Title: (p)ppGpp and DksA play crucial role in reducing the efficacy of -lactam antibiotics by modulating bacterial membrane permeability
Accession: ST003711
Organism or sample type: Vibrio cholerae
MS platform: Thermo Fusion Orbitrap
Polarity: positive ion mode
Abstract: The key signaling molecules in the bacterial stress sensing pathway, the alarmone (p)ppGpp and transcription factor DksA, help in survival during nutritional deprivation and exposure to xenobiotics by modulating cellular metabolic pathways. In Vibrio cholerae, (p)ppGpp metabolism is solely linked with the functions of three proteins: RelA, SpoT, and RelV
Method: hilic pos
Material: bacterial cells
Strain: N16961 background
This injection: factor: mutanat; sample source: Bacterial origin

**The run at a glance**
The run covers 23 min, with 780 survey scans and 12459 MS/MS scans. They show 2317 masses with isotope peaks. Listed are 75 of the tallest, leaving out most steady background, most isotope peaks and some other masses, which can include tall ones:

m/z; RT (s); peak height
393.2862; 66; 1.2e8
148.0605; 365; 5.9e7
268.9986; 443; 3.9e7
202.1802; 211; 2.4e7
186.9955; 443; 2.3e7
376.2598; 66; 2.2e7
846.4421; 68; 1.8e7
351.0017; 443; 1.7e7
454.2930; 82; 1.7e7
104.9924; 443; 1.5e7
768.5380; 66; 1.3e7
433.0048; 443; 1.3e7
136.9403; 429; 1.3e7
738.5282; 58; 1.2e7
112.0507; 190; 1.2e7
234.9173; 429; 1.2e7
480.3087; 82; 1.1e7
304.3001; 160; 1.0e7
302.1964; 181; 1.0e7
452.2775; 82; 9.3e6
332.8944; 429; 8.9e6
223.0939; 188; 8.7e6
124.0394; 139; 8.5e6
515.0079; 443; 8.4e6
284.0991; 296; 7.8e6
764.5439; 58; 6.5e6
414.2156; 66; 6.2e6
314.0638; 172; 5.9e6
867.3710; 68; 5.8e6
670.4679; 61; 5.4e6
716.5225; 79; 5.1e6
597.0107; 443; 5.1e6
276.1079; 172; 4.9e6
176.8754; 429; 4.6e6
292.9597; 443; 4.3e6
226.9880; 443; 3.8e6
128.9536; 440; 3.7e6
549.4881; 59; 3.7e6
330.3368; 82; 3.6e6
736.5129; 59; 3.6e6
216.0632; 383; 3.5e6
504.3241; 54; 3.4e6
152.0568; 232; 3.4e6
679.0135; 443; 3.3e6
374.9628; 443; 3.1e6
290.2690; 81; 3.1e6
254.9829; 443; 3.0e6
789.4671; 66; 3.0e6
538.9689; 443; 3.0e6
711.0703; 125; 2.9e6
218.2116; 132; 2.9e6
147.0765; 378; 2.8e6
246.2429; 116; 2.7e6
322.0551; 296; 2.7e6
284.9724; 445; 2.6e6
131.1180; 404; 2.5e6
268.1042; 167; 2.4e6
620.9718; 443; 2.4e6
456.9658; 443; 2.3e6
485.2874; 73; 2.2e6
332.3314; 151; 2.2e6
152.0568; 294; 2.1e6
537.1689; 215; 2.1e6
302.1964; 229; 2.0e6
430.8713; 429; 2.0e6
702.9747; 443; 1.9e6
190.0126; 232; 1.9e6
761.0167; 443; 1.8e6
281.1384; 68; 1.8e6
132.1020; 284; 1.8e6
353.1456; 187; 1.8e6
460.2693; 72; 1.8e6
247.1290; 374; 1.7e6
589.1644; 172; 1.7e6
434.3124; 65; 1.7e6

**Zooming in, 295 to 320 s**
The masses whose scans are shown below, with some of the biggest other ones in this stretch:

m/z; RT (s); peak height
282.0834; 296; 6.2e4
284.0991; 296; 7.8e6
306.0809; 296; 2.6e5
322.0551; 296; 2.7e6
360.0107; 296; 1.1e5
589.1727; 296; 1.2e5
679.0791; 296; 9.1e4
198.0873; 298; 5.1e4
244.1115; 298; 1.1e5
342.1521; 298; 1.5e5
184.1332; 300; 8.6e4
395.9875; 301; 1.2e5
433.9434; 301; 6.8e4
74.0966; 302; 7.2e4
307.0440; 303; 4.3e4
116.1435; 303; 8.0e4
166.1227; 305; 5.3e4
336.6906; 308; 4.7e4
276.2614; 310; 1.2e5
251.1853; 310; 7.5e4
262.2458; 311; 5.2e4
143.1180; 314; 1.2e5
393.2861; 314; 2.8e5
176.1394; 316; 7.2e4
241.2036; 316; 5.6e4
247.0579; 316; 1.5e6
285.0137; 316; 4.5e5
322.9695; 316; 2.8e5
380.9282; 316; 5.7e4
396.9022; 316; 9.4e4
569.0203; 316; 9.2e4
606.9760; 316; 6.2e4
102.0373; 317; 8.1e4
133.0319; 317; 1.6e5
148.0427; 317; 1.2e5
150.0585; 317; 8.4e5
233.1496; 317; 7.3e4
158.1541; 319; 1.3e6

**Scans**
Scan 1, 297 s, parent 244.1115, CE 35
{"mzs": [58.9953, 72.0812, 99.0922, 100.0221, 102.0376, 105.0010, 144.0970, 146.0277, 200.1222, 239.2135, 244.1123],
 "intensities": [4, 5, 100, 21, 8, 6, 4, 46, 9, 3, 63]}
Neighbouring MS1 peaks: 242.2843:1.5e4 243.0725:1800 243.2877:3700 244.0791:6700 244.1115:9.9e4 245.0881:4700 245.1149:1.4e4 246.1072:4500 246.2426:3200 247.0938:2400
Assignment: Best ion formula, uncertain: C10H18N3O2S+.
Fragment ions: m/z 72.0812 C4H10N+ (loss of C6H8N2O2S); m/z 99.0922 C5H11N2+ (loss of C5H7NO2S); m/z 100.0221 C4H6NS+ (loss of C6H12N2O2); m/z 102.0376 C4H8NS+ (loss of C6H10N2O2); m/z 105.0010 C3H5O2S+ (loss of C7H13N3); m/z 146.0277 C5H8NO2S+ (loss of C5H10N2); m/z 200.1222 C9H18N3S+ (loss of CO2); m/z 244.1123 C10H18N3O2S+ precursor

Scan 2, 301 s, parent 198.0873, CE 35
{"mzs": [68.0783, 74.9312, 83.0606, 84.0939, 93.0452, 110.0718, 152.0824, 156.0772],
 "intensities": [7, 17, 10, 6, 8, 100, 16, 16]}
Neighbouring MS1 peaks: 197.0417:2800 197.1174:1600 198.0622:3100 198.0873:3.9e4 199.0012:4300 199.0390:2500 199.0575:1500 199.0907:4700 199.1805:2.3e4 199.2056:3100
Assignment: C8H11N3O3, seen as [M+H]+. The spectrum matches N-Acetylhistidine, CC(=O)NC(Cc1c[nH]cn1)C(=O)O (MSI level 2). Compound class: Organic acids and derivatives > Carboxylic acids and derivatives.
Fragment ions: m/z 83.0606 C4H7N2+ (piece *Cc1c[nH]cn1); m/z 93.0452 C5H5N2+ (loss of C3H7NO3); m/z 110.0718 C5H8N3+ histidine immonium; m/z 152.0824 C7H10N3O+ (loss of CH2O2); m/z 156.0772 C6H10N3O2+ (loss of C2H2O)

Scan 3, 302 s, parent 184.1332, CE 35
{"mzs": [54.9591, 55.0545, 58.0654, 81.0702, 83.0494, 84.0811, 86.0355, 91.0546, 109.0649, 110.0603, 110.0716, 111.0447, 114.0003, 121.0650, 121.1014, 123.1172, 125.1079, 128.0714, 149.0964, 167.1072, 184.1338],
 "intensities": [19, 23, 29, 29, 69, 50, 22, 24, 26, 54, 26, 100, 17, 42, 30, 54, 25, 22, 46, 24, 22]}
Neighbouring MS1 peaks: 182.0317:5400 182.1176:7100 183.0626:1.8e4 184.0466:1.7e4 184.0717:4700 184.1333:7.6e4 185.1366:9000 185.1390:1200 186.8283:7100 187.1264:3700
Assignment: The ion is C10H18NO2+.
Fragment ions: m/z 55.0545 C4H7+ (loss of C6H11NO2); m/z 58.0654 C3H8N+ (loss of C7H10O2); m/z 81.0702 C6H9+ (loss of C4H9NO2); m/z 83.0494 C5H7O+ (loss of C5H11NO); m/z 84.0811 C5H10N+ (loss of C5H8O2); m/z 91.0546 C7H7+; m/z 109.0649 C7H9O+ (loss of C3H9NO); m/z 110.0603 C6H8NO+ (loss of C4H10O); m/z 111.0447 C6H7O2+ (loss of C4H11N); m/z 121.0650 C8H9O+; m/z 121.1014 C9H13+ (loss of CH5NO2); m/z 123.1172 C9H15+ (loss of CH3NO2); m/z 128.0714 C6H10NO2+ (loss of C4H8); m/z 149.0964 C10H13O+ (loss of H2O + NH3); m/z 167.1072 C10H15O2+ (loss of NH3); m/z 184.1338 C10H18NO2+ precursor

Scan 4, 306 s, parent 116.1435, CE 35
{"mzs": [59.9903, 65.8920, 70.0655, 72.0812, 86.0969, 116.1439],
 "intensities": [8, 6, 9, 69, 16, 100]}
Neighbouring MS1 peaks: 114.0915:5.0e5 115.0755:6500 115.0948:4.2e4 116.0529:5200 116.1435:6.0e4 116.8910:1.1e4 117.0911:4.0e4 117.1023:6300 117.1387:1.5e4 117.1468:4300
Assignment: Ion C7H18N+, likely [M+H]+ of C7H17N; structure open. Likely class: Organonitrogen compounds.
Chance of each structure: Tuaminoheptane, CCCCCC(C)N as [M+H]+, p=0.34; Heptylamine, CCCCCCCN as [M+H]+, p=0.14; triethyl(methyl)azanium, CC[N+](C)(CC)CC as [M]+, p=0.12; none of these, p=0.40
Fragment ions: m/z 72.0812 C4H10N+ (loss of C3H8); m/z 86.0969 C5H12N+ (loss of C2H6); m/z 116.1439 C7H18N+ precursor

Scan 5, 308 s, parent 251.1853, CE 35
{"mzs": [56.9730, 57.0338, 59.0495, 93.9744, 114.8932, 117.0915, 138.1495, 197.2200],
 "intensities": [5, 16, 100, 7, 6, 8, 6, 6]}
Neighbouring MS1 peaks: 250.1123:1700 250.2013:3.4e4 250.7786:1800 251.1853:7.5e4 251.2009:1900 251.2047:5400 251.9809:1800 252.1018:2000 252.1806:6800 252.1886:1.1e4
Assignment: [M+H]+ of C12H26O5; a weak lead is Tetrapropylene glycol, CC(O)COC(C)COC(C)COC(C)CO or something close to it. Likely class: Organooxygen compounds.
Chance of each structure for C12H26O5 [M+H]+: Tetrapropylene glycol, CC(O)COC(C)COC(C)COC(C)CO, p=0.38; CC(O)COCC(C)OC(C)COCC(C)O, p=0.07; 1-[2-[2-(2-hydroxypropoxy)propoxy]propoxy]propan-2-ol, CC(O)COCC(C)OCC(C)OCC(C)O, p=0.06; 3-[3-[3-(3-hydroxypropoxy)propoxy]propoxy]propan-1-ol, OCCCOCCCOCCCOCCCO, p=0.04; none of these, p=0.45
Fragment ions: m/z 57.0338 C3H5O+; m/z 59.0495 C3H7O+ (loss of C9H20O4); m/z 117.0915 C6H13O2+ (loss of C6H14O3)

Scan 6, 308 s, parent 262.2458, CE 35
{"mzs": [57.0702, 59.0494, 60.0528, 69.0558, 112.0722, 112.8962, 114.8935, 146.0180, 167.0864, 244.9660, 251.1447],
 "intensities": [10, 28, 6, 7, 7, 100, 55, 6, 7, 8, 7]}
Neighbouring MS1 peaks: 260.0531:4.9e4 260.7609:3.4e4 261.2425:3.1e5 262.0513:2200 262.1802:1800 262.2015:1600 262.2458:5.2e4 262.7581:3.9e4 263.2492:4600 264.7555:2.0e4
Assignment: The ion is C15H33O3+. What was isolated is the M+1 isotope of that ion.

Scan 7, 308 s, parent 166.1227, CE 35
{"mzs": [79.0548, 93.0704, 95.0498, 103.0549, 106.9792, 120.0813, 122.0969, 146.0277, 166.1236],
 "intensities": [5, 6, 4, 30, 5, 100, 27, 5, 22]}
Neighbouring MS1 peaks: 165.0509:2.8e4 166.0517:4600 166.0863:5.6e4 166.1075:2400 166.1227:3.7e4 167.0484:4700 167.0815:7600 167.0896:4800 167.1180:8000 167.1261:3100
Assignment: The ion is C10H16NO+.
Fragment ions: m/z 79.0548 C6H7+ (loss of C4H9NO); m/z 93.0704 C7H9+ (loss of C3H7NO); m/z 95.0498 C6H7O+ (loss of C4H9N); m/z 103.0549 C8H7+; m/z 120.0813 C8H10N+ (loss of C2H6O); m/z 122.0969 C8H12N+ (loss of C2H4O); m/z 166.1236 C10H16NO+ precursor

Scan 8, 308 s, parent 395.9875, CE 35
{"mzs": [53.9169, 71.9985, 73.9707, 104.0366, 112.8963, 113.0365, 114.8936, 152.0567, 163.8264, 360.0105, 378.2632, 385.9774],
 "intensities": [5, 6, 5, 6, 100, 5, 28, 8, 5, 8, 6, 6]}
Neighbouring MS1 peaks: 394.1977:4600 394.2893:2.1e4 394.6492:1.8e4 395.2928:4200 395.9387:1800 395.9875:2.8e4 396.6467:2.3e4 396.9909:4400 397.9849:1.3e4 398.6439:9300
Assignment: Likely inorganic or metal-containing ion. The spectrum may be mixed.

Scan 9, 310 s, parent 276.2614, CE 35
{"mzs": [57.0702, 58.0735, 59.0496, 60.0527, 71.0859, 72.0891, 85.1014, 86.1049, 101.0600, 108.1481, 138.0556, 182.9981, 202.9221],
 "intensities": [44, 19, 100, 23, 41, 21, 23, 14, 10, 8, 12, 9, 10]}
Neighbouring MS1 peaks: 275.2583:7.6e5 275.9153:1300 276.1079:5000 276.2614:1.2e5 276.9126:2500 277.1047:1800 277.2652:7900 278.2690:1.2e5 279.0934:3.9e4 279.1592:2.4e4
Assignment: Ion C16H35O3+, likely [M+H]+ of C16H34O3; structure open. What was isolated is the M+1 isotope of that ion.

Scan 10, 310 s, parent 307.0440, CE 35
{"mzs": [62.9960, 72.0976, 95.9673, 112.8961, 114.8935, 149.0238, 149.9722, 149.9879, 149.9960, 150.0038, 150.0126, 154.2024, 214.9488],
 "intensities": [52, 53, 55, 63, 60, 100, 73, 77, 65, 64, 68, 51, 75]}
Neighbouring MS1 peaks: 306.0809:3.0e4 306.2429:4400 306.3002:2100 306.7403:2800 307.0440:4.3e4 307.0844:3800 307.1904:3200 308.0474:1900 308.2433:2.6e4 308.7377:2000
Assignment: Best ion formula, uncertain: C10H12KN4O5+. This ion alone may not settle the call.

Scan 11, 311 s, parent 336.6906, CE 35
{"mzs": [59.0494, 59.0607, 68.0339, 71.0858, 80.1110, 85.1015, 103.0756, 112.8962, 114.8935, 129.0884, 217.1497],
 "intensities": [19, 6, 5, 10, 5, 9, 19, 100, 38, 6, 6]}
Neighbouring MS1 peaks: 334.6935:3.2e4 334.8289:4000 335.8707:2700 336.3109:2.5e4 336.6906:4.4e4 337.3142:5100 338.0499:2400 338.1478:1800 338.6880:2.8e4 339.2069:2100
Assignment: Likely inorganic or metal-containing ion.

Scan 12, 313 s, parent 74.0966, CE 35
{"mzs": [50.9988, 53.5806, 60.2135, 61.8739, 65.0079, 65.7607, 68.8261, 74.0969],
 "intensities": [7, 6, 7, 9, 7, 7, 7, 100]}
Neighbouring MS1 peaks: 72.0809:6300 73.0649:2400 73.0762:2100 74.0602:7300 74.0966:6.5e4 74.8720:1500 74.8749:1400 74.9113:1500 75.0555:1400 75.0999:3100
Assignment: Best ion formula, uncertain: C4H12N+. A better scan would help confirm this.

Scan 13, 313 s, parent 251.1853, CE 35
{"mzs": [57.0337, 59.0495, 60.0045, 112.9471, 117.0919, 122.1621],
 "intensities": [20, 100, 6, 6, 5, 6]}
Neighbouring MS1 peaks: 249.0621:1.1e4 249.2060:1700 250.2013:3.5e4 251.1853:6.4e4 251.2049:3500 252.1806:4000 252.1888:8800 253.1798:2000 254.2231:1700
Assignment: [M+H]+ of C12H26O5; a weak lead is Tetrapropylene glycol, CC(O)COC(C)COC(C)COC(C)CO or something close to it. Likely class: Organooxygen compounds.
Chance of each structure for C12H26O5 [M+H]+: Tetrapropylene glycol, CC(O)COC(C)COC(C)COC(C)CO, p=0.38; CC(O)COCC(C)OC(C)COCC(C)O, p=0.07; 1-[2-[2-(2-hydroxypropoxy)propoxy]propoxy]propan-2-ol, CC(O)COCC(C)OCC(C)OCC(C)O, p=0.06; 3-[3-[3-(3-hydroxypropoxy)propoxy]propoxy]propan-1-ol, OCCCOCCCOCCCOCCCO, p=0.04; none of these, p=0.45
Fragment ions: m/z 57.0337 C3H5O+; m/z 59.0495 C3H7O+ (loss of C9H20O4); m/z 117.0919 C6H13O2+ (loss of C6H14O3)

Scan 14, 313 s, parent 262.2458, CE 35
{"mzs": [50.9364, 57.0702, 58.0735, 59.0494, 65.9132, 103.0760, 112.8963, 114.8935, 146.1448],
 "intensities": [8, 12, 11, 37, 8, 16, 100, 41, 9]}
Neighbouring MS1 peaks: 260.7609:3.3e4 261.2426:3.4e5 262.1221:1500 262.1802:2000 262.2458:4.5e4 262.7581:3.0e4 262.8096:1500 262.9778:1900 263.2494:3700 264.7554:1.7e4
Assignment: The ion is C15H33O3+. What was isolated is the M+1 isotope of that ion.

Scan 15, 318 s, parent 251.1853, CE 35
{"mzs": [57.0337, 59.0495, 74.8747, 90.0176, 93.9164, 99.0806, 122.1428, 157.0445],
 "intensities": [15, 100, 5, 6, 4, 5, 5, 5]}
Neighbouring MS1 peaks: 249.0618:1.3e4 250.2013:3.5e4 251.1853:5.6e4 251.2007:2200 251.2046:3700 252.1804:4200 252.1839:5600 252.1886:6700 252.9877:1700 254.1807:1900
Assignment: [M+H]+ of C12H26O5; a weak lead is Tetrapropylene glycol, CC(O)COC(C)COC(C)COC(C)CO or something close to it. Likely class: Organooxygen compounds.
Chance of each structure for C12H26O5 [M+H]+: Tetrapropylene glycol, CC(O)COC(C)COC(C)COC(C)CO, p=0.28; CC(O)COCC(C)OC(C)COCC(C)O, p=0.05; 1-[2-[2-(2-hydroxypropoxy)propoxy]propoxy]propan-2-ol, CC(O)COCC(C)OCC(C)OCC(C)O, p=0.04; CC(O)COC(C)COCC(C)OCC(C)O, p=0.04; none of these, p=0.59
Fragment ions: m/z 57.0337 C3H5O+; m/z 59.0495 C3H7O+ (loss of C9H20O4); m/z 99.0806 C6H11O+

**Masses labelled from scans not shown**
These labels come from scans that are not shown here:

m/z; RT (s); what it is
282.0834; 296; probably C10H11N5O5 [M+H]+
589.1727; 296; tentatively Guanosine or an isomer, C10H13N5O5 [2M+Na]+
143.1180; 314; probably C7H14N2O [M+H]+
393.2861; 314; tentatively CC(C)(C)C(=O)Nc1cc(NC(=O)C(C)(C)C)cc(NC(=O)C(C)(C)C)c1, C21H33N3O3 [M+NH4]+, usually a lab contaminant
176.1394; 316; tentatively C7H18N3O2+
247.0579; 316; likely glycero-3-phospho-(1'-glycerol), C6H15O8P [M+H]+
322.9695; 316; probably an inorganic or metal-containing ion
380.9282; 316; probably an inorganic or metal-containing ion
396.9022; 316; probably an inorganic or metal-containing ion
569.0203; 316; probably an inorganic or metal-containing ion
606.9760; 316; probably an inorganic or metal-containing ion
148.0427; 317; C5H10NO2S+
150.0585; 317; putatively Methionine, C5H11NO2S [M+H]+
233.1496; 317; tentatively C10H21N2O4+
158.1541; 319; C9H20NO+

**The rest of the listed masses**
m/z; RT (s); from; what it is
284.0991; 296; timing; probably [M+H]+ of the molecule that gives 589.1727 (tentatively Guanosine or an isomer)
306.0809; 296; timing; probably [M+Na]+ of the molecule that gives 589.1727 (tentatively Guanosine or an isomer)
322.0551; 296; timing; probably [M+K]+ of the molecule that gives 589.1727 (tentatively Guanosine or an isomer)
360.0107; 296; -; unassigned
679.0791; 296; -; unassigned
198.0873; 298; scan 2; putatively N-Acetylhistidine, C8H11N3O3 [M+H]+
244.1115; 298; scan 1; tentatively C10H18N3O2S+
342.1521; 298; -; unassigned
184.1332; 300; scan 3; C10H18NO2+
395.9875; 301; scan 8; probably an inorganic or metal-containing ion
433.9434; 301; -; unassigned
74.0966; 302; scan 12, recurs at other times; tentatively C4H12N+ (perhaps background, or a peak's tail)
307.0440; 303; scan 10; tentatively C10H12KN4O5+
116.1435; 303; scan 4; probably C7H17N [M+H]+
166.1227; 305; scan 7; C10H16NO+
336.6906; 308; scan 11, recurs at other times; probably an inorganic or metal-containing ion (perhaps background, or a peak's tail)
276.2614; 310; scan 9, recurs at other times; perhaps an isotope peak of C16H35O3+ (perhaps background, or a peak's tail)
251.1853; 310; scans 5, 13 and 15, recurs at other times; tentatively Tetrapropylene glycol or an isomer, C12H26O5 [M+H]+, usually a lab contaminant (perhaps background, or a peak's tail)
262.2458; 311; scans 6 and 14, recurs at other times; perhaps an isotope peak of C15H33O3+ (perhaps background, or a peak's tail)
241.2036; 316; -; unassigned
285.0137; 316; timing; probably [M+K]+ of the molecule that gives 247.0579 (likely glycero-3-phospho-(1'-glycerol))
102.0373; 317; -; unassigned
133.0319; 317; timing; probably [M+H-NH3]+ of the molecule that gives 150.0585 (putatively Methionine)

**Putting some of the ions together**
- At 296 s, 4 masses probably come from one molecule, tentatively Guanosine or an isomer (C10H13N5O5): 589.1727 [2M+Na]+, 284.0991 [M+H]+, 306.0809 [M+Na]+ and 322.0551 [M+K]+.
- At 316 s, 2 masses probably come from one molecule, likely glycero-3-phospho-(1'-glycerol) (C6H15O8P): 247.0579 [M+H]+ and 285.0137 [M+K]+.
- At 317 s, 2 masses probably come from one molecule, putatively Methionine (C5H11NO2S): 150.0585 [M+H]+ and 133.0319 [M+H-NH3]+.